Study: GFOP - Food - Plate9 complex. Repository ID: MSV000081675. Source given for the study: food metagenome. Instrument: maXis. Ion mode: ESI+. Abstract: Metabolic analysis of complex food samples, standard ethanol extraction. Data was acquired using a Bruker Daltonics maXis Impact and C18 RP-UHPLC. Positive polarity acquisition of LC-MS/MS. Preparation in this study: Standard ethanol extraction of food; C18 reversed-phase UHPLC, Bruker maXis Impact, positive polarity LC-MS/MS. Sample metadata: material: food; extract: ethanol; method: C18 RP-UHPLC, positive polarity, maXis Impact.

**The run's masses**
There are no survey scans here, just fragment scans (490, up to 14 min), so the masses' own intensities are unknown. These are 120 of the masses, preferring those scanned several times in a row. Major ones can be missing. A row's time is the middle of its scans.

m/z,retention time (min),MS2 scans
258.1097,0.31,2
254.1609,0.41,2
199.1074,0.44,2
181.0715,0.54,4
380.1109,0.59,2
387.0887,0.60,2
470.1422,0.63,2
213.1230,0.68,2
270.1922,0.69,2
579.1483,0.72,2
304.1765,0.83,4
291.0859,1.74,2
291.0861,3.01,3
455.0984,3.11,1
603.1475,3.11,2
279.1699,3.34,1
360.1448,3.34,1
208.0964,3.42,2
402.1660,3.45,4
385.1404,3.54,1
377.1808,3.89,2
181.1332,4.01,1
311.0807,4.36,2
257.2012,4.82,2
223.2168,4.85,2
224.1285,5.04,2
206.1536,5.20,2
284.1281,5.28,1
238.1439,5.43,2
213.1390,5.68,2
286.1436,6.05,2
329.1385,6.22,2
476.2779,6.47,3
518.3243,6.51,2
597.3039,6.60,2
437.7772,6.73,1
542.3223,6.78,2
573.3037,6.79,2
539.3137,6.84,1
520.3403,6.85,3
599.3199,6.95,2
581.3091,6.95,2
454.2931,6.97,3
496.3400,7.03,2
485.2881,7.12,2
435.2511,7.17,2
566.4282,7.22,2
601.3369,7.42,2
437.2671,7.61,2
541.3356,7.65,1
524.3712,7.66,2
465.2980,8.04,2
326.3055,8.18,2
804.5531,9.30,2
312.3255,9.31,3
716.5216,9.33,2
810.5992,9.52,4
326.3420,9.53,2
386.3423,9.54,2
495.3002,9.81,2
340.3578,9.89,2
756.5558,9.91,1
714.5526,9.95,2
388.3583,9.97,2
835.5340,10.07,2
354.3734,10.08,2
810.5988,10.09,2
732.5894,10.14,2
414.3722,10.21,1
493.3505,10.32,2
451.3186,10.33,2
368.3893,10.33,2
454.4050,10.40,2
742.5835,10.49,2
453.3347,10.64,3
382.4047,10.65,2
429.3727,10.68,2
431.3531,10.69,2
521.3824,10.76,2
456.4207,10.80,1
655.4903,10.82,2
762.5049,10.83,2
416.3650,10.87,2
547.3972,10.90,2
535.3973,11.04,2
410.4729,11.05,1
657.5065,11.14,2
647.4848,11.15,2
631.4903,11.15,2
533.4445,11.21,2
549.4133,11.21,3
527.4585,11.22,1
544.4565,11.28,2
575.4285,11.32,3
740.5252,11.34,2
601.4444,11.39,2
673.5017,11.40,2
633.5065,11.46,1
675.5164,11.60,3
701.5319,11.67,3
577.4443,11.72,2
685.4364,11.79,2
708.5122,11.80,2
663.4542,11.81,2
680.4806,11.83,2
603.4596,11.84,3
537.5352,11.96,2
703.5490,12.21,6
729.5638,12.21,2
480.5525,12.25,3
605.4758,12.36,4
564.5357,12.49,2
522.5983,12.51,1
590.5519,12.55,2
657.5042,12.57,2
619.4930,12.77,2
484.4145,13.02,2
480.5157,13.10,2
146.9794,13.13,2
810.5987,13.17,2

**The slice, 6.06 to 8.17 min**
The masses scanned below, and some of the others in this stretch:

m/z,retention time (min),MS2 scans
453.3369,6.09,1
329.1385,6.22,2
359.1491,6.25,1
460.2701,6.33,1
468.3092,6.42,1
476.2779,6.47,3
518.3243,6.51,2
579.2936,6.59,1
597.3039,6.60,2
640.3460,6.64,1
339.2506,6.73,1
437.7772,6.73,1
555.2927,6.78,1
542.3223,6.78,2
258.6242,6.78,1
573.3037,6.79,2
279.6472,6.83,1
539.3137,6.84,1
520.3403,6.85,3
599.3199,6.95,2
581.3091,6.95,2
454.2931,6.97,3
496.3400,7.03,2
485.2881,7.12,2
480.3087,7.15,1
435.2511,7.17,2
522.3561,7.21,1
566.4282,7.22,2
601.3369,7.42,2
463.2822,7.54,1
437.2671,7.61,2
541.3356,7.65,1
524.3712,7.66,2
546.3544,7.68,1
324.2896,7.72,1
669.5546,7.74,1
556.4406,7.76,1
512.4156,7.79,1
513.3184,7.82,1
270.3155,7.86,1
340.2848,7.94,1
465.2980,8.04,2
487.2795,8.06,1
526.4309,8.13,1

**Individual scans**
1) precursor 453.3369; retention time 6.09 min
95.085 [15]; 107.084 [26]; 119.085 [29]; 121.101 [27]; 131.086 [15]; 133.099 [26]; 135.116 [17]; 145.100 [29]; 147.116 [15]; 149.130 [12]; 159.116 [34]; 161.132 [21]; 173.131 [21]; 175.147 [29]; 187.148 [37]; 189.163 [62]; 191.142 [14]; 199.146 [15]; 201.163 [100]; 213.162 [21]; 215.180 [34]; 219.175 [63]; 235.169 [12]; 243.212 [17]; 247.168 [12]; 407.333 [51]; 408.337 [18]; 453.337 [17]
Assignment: Composition C30H45O3+; not identified further.
Peak formulas, by exact mass: 453.337 precursor | 247.168 C16H23O2+ | 235.169 C15H23O2+ | 213.162 C16H21+ | 201.163 C15H21+ | 191.142 C13H19O+ | 189.163 C14H21+ | 187.148 C14H19+ | 175.147 C13H19+ | 173.131 C13H17+ | 161.132 C12H17+ | 159.116 C12H15+ | 147.116 C11H15+ | 145.100 C11H13+ | 135.116 C10H15+ | 131.086 C10H11+ | 121.101 C9H13+ | 119.085 C9H11+ | 95.085 C7H11+

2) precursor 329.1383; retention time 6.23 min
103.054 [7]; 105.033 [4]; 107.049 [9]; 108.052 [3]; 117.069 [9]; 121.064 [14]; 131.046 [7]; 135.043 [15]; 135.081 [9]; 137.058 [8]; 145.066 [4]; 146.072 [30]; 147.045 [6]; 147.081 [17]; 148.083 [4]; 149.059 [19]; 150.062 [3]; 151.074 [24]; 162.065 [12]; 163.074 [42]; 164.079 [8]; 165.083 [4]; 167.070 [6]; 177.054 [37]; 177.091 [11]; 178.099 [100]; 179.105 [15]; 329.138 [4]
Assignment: Composition C19H21O5+; not identified further.
Chance of each structure: Kadsurenin M, COc1ccc(C2Oc3c(OC)cc(C=O)cc3C2C)cc1OC as [M+H]+, p=5% | COc1ccc(C2Oc3cc(C(C)=O)ccc3OC2C)cc1OC as [M+H]+ (in silico), p=4% | COc1ccc(C(O)C(C)Oc2ccc(C=O)cc2OC)cc1OC as [M+H-H2O]+ (in silico), p=3% | none of these, p=88%
Peak formulas, by exact mass: 329.138 precursor | 178.099 C11H14O2+• | 177.054 C10H9O3+ (loss of C9H12O2) | 167.070 C9H11O3+ (loss of C10H10O2) | 163.074 C10H11O2+ (loss of C9H10O3) | 151.074 C9H11O2+ (loss of C10H10O3) | 149.059 C9H9O2+ (loss of C10H12O3) | 147.081 C10H11O+ (loss of C9H10O4) | 146.072 C10H10O+• | 135.081 C9H11O+ (loss of C10H10O4) | 135.043 C8H7O2+ (loss of C11H14O3) | 121.064 C8H9O+ | 117.069 C9H9+ | 107.049 C7H7O+ | 103.054 C8H7+

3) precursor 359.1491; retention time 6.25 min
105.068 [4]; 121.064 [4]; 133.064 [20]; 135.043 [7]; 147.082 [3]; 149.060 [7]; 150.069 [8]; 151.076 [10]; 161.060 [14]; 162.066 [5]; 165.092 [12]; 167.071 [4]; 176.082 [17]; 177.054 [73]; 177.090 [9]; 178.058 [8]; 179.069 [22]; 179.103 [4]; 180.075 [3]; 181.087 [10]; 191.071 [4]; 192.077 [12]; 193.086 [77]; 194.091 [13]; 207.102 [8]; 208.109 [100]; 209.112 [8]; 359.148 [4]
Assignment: Likely formula C20H22O6 ([M+H]+, ion C20H23O6+).
Chance of each structure for C20H22O6 [M+H]+: COc1cc(C2Oc3cc(C(C)=O)ccc3OC2C)cc(OC)c1OC (in silico), p=15% | none of these, p=85%
Peak formulas, by exact mass: 359.148 precursor | 208.109 C12H16O3+• | 193.086 C11H13O3+ (loss of C9H10O3) | 192.077 C11H12O3+• | 179.069 C10H11O3+ (loss of C10H12O3) | 177.090 C11H13O2+ (loss of C9H10O4) | 177.054 C10H9O3+ (loss of C10H14O3) | 176.082 C11H12O2+• | 151.076 C9H11O2+ | 135.043 C8H7O2+ | 133.064 C9H9O+ | 121.064 C8H9O+

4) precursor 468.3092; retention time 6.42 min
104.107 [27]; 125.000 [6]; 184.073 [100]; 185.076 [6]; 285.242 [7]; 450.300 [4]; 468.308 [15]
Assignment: Level 3: LPC 14:0 | C22H46NO7P | [M+H]+. The spectrum gives chain length, not branching or attachment site.
Peak formulas, by exact mass: 468.308 precursor | 285.242 C17H33O3+ (loss of C5H14NO4P) | 184.073 C5H15NO4P+ | 125.000 C2H6O4P+ | 104.107 C5H14NO+

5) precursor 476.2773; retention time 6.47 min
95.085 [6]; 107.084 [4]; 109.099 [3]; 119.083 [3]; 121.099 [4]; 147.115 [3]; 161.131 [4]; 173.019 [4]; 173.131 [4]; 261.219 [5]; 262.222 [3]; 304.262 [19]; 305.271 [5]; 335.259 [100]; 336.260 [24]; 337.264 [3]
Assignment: [M+H]+ of LPE 18:3, C23H42NO7P (rule-based lipid annotation). The chain is known only by its carbons and double bonds.
Peak formulas, by exact mass: 304.262 C20H34NO+ (loss of C3H9O6P) | 261.219 C18H29O+ | 95.085 C7H11+

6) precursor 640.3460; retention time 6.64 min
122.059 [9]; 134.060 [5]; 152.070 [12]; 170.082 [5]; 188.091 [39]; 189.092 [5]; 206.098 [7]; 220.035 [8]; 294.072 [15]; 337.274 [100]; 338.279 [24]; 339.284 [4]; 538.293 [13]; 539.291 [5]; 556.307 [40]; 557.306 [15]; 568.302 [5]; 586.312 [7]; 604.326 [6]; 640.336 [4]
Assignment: Likely formula C29H54NO12P ([M+H]+, ion C29H55NO12P+).
Chance of each structure for C29H54NO12P [M+H]+: CCCCCC=CCC=CCCCCCCCC(=O)OCC(O)COP(=O)(O)OCCNCC1(O)OCC(O)C(O)C1O, p=44% | CCCCCC=CCC=CCCCCCCCC(=O)OC(CO)COP(=O)(O)OCCNCC1(O)OCC(O)C(O)C1O, p=27% | Hexosyl LPE 18:2, CCCCCC=CCC=CCCCCCCCC(=O)OC(CO)COP(=O)(O)OCCNC1OC(CO)C(O)C(O)C1O, p=6% | none of these, p=23%
Peak formulas, by exact mass: 640.336 precursor | 586.312 C29H49NO9P+ (loss of 3 H2O) | 568.302 C29H47NO8P+ | 557.306 C25H50O11P+ (loss of C4H5NO) | 538.293 C28H45NO7P+ | 337.274 C21H37O3+ | 294.072 C10H17NO7P+ | 220.035 C7H11NO5P+ | 188.091 C8H14NO4+ | 152.070 C8H10NO2+ | 134.060 C8H8NO+ | 122.059 C7H8NO+

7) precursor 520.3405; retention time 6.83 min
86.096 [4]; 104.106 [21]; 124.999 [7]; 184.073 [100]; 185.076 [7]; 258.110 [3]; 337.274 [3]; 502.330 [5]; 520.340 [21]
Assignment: [M+H]+ of LPC 18:2, C26H50NO7P (rule-based lipid annotation).
Peak formulas, by exact mass: 520.340 precursor | 502.330 C26H49NO6P+ (loss of H2O) | 184.073 C5H15NO4P+ | 124.999 C2H6O4P+ | 104.106 C5H14NO+ | 86.096 C5H12N+

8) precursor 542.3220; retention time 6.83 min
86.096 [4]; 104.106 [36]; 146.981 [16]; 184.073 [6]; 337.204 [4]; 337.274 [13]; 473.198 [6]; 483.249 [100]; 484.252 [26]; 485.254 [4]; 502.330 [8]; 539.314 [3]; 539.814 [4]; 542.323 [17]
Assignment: Comes out with scan 7, and together they fit one molecule, C26H50NO7P, as [M+H]+ there and [M+Na]+ here. That would make the ion C26H50NNaO7P+.
Peak formulas, by exact mass: 502.330 C26H49NO6P+ (loss of HNaO) | 483.249 C23H41NaO7P+ (loss of C3H9N) | 337.274 C21H37O3+ | 146.981 C2H5NaO4P+ | 104.106 C5H14NO+

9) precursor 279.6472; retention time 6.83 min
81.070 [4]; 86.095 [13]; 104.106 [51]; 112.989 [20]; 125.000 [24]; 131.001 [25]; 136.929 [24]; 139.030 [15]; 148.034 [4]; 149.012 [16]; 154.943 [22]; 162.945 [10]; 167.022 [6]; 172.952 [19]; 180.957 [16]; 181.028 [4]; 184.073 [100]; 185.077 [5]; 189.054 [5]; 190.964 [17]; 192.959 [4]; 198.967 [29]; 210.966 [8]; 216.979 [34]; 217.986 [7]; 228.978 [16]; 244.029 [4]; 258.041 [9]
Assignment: Unassigned.

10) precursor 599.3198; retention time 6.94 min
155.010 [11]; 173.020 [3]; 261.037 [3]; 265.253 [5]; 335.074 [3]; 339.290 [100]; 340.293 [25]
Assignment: Likely formula C27H51O12P ([M+H]+, ion C27H52O12P+).
Peak formulas, by exact mass: 339.290 C21H39O3+ | 265.253 C18H33O+ | 155.010 C3H8O5P+

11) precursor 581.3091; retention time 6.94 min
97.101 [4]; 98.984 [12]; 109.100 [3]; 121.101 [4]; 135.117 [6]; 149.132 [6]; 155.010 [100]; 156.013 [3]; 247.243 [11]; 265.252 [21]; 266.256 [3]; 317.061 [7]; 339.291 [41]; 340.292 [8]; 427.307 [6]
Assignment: Appears at about the same time as scan 10, and the two masses fit one molecule, C27H51O12P, as [M+H]+ there and [M+H-H2O]+ here. Tentatively the lipid LPI 18:1 (C27H51O12P, [M+H-H2O]+).
Peak formulas, by exact mass: 317.061 C9H18O10P+ | 265.252 C18H33O+ | 155.010 C3H8O5P+ | 149.132 C11H17+ | 135.117 C10H15+ | 121.101 C9H13+ | 98.984 H4O4P+ | 97.101 C7H13+

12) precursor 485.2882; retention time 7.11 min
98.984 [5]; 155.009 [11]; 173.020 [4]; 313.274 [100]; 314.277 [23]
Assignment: Lipid LPG 16:0 (C22H45O9P, [M+H]+), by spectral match.
Peak formulas, by exact mass: 313.274 C19H37O3+ (loss of C3H9O6P) | 173.020 C3H10O6P+ | 155.009 C3H8O5P+

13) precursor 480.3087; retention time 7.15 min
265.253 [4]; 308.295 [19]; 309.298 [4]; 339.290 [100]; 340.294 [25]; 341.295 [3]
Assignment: [M+H]+ of LPE 18:1, C23H46NO7P (rule-based lipid annotation). The chain is known only by its carbons and double bonds.
Peak formulas, by exact mass: 339.290 C21H39O3+ (loss of C2H8NO4P) | 308.295 C20H38NO+ (loss of C3H9O6P)

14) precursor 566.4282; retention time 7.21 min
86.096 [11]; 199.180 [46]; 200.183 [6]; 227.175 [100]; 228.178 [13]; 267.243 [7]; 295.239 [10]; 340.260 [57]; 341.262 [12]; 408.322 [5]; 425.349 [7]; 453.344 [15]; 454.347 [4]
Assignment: Likely formula C30H55N5O5 ([M+H]+, ion C30H56N5O5+). Class: Carboxylic acids and derivatives.
Chance of each structure for C30H55N5O5 [M+H]+: CC(C)CC1NC(=O)C(CC(C)C)NC(=O)C(CC(C)C)NC(=O)C(CC(C)C)NC(=O)C(CC(C)C)NC1=O, p=19% | Viscumamide, CCC(C)C1NC(=O)C(CC(C)C)NC(=O)C(C(C)CC)NC(=O)C(CC(C)C)NC(=O)C(CC(C)C)NC1=O, p=13% | Clavatustide C, CCC(C)C1NC(=O)C(CC(C)C)NC(=O)C(CC(C)C)NC(=O)C(CC(C)C)NC(=O)C(C(C)CC)NC1=O, p=7% | Cyclo-(L-Ile-Leu-Leu-Leu-Leu), CCC(C)C1NC(=O)C(CC(C)C)NC(=O)C(CC(C)C)NC(=O)C(CC(C)C)NC(=O)C(CC(C)C)NC1=O, p=7% | none of these, p=54%
Peak formulas, by exact mass: 267.243 C16H31N2O+ | 227.175 C12H23N2O2+ | 199.180 C11H23N2O+ | 86.096 C5H12N+

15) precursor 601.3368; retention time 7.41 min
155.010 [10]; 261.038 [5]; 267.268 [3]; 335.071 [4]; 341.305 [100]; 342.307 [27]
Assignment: Probably LPI 18:0, C27H53O12P, as [M+H]+.
Peak formulas, by exact mass: 341.305 C21H41O3+ | 261.038 C13H9O6+ | 155.010 C3H8O5P+

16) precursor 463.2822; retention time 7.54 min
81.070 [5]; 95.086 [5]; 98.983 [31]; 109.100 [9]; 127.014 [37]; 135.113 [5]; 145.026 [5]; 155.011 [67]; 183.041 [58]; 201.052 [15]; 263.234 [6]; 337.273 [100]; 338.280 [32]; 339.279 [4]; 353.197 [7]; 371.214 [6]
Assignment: [M+H]+ of C23H43O7P; a weak lead is CCCCCC=CCC=CCCCCCCCC(=O)OCC(O)COP(=O)(O)OCC or something close to it.
Chance of each structure for C23H43O7P [M+H]+: CCCCCC=CCC=CCCCCCCCC(=O)OCC(O)COP(=O)(O)OCC, p=41% | CCCCCC=CCC=CCCCCCCCC(=O)OC(CO)COP(=O)(O)OCC (in silico), p=5% | none of these, p=54%
Peak formulas, by exact mass: 337.273 C21H37O3+ (loss of C2H7O4P) | 263.234 C18H31O+ | 201.052 C5H14O6P+ | 183.041 C5H12O5P+ | 155.011 C3H8O5P+ | 109.100 C8H13+ | 98.983 H4O4P+ | 81.070 C6H9+

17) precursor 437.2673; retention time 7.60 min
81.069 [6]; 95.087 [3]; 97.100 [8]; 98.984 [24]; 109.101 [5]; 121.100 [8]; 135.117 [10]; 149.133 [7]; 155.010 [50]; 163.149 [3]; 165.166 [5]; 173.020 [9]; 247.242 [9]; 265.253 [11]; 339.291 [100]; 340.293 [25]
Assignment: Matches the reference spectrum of LPA 18:1: C21H41O7P, ion [M+H]+.
Peak formulas, by exact mass: 247.242 C18H31+ | 173.020 C3H10O6P+ | 155.010 C3H8O5P+ | 149.133 C11H17+ | 135.117 C10H15+ | 121.100 C9H13+ | 109.101 C8H13+ | 98.984 H4O4P+ | 97.100 C7H13+ | 81.069 C6H9+

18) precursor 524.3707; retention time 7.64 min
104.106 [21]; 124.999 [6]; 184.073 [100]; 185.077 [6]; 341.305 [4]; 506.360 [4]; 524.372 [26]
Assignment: LPC 18:0, C26H54NO7P, [M+H]+; lysophosphatidylcholine by its class-specific fragments.
Peak formulas, by exact mass: 524.372 precursor | 506.360 C26H53NO6P+ (loss of H2O) | 341.305 C21H41O3+ (loss of C5H14NO4P) | 184.073 C5H15NO4P+ | 124.999 C2H6O4P+ | 104.106 C5H14NO+

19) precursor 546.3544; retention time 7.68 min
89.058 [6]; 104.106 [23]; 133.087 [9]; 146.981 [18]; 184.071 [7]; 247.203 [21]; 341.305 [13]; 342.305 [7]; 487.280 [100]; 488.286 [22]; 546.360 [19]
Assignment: Comes out with scan 18, and together they fit one molecule, C26H54NO7P, as [M+H]+ there and [M+Na]+ here. Tentative: LPC 18:0 (C26H54NO7P, [M+Na]+).
Peak formulas, by exact mass: 487.280 C23H45NaO7P+ (loss of C3H9N) | 341.305 C21H41O3+ | 146.981 C2H5NaO4P+ | 104.106 C5H14NO+

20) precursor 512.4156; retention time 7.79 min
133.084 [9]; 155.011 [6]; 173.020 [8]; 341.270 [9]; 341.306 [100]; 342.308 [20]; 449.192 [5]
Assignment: Composition C26H58NO8+; not identified further. A better scan would help confirm this. Some main peaks are unassigned, so the spectrum may be mixed.

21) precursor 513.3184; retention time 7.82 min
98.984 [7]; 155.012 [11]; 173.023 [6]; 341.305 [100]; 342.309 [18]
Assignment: Probably LPG 18:0, C24H49O9P, as [M+H]+.
Peak formulas, by exact mass: 341.305 C21H41O3+ (loss of C3H9O6P) | 98.984 H4O4P+

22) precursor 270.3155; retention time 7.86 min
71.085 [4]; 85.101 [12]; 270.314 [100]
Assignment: Composition C18H40N+; not identified further. Class: Organonitrogen compounds.
Peak formulas, by exact mass: 270.314 precursor | 85.101 C6H13+ (loss of C12H27N) | 71.085 C5H11+ (loss of C13H29N)

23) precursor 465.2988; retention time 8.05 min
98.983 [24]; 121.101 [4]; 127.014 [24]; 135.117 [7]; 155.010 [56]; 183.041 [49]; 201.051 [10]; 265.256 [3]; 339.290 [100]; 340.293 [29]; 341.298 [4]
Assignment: Likely formula C23H45O7P ([M+H]+, ion C23H46O7P+).
Chance of each structure for C23H45O7P [M+H]+: CCCCCCCCC=CCCCCCCCC(=O)OCC(O)COP(=O)(O)OCC, p=48% | CCCCCCCCC=CCCCCCCCC(=O)OCC(O)COP(=O)(OC)OC, p=19% | none of these, p=33%
Peak formulas, by exact mass: 339.290 C21H39O3+ (loss of C2H7O4P) | 201.051 C5H14O6P+ | 183.041 C5H12O5P+ | 155.010 C3H8O5P+ | 127.014 C2H8O4P+ | 121.101 C9H13+ | 98.983 H4O4P+

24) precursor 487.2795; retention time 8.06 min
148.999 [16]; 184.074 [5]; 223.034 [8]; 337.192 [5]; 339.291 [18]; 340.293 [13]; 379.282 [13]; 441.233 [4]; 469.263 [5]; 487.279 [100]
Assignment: Comes out with scan 23, and the two masses fit one molecule, C23H45O7P, as [M+H]+ there and [M+Na]+ here. The ion is then C23H45NaO7P+.

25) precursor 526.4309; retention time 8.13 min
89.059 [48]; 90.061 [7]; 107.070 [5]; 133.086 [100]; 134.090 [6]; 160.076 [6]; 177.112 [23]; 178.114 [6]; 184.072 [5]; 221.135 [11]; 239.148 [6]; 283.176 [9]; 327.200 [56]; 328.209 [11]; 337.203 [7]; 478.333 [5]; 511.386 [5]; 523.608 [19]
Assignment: Likely formula C27H56O8 ([M+NH4]+, ion C27H60NO8+).
Chance of each structure for C27H56O8 [M+NH4]+: CCCCCCCCCCCCCOCCOCCOCCOCCOCCOCCOCCO, p=19% | CCCCCCCCCCCC(C)OCCOCCOCCOCCOCCOCCOCCO (in silico), p=10% | none of these, p=71%
Peak formulas, by exact mass: 327.200 C14H31O8+ (loss of C13H29N) | 239.148 C10H23O6+ | 160.076 C10H10NO+ | 107.070 C4H11O3+

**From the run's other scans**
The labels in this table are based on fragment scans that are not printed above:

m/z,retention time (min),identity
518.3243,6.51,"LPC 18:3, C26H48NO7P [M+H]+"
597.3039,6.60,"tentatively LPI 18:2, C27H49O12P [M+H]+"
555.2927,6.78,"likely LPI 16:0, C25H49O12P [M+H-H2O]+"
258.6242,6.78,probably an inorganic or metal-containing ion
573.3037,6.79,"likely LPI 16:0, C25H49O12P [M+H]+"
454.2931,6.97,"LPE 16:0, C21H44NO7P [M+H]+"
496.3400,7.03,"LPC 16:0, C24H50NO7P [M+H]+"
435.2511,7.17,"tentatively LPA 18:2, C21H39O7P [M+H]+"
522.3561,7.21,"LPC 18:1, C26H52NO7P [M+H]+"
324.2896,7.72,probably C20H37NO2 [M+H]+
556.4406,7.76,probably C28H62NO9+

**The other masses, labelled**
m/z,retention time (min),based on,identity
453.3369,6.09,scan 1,C30H45O3+
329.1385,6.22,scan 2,C19H21O5+
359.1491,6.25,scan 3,probably C20H22O6 [M+H]+
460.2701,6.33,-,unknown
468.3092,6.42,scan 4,"LPC 14:0, C22H46NO7P [M+H]+"
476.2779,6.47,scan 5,"LPE 18:3, C23H42NO7P [M+H]+"
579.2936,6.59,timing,probably [M+H-H2O]+ of the molecule that gives 597.3039 (tentatively LPI 18:2)
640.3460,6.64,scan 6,probably C29H54NO12P [M+H]+
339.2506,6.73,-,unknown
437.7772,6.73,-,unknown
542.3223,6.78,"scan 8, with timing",probably [M+Na]+ of the molecule that gives 520.3403 (LPC 18:2)
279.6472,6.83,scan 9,unknown
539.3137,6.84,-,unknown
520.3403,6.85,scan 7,"LPC 18:2, C26H50NO7P [M+H]+"
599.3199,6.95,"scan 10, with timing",probably [M+H]+ of the molecule that gives 581.3091 (tentatively LPI 18:1)
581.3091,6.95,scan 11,"tentatively LPI 18:1, C27H51O12P [M+H-H2O]+"
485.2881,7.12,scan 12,"putatively LPG 16:0, C22H45O9P [M+H]+"
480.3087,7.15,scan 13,"LPE 18:1, C23H46NO7P [M+H]+"
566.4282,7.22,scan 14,probably C30H55N5O5 [M+H]+
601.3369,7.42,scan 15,"likely LPI 18:0, C27H53O12P [M+H]+"
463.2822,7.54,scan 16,"tentatively CCCCCC=CCC=CCCCCCCCC(=O)OCC(O)COP(=O)(O)OCC or an isomer, C23H43O7P [M+H]+"
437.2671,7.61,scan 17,"putatively LPA 18:1, C21H41O7P [M+H]+"
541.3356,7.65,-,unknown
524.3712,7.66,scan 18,"LPC 18:0, C26H54NO7P [M+H]+"
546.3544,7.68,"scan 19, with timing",probably [M+Na]+ of the molecule that gives 524.3712 (LPC 18:0)
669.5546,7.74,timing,probably [2M+Na]+ of the molecule that gives 324.2896 (C20H37NO2)
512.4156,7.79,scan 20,probably C26H58NO8+ (the spectrum may be mixed)
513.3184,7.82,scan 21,"likely LPG 18:0, C24H49O9P [M+H]+"
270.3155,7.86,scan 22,C18H40N+
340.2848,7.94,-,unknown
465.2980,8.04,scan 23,probably C23H45O7P [M+H]+
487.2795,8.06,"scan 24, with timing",probably [M+Na]+ of the molecule that gives 465.2980 (C23H45O7P)
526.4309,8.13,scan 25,probably C27H56O8 [M+NH4]+

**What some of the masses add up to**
- At 6.60 min, 2 masses probably come from one molecule, tentatively LPI 18:2 (C27H49O12P): 597.3039 [M+H]+ and 579.2936 [M+H-H2O]+.
- At 6.85 min, 2 masses probably come from one molecule, LPC 18:2 (C26H50NO7P): 520.3403 [M+H]+ and 542.3223 [M+Na]+.
- At 6.95 min, 2 masses probably come from one molecule, tentatively LPI 18:1 (C27H51O12P): 581.3091 [M+H-H2O]+ and 599.3199 [M+H]+.
- At 7.66 min, 2 masses probably come from one molecule, LPC 18:0 (C26H54NO7P): 524.3712 [M+H]+ and 546.3544 [M+Na]+.
- At 7.72 min, 2 masses probably come from one molecule, C20H37NO2: 324.2896 [M+H]+ and 669.5546 [2M+Na]+.
- At 8.04 min, 2 masses probably come from one molecule, C23H45O7P: 465.2980 [M+H]+ and 487.2795 [M+Na]+.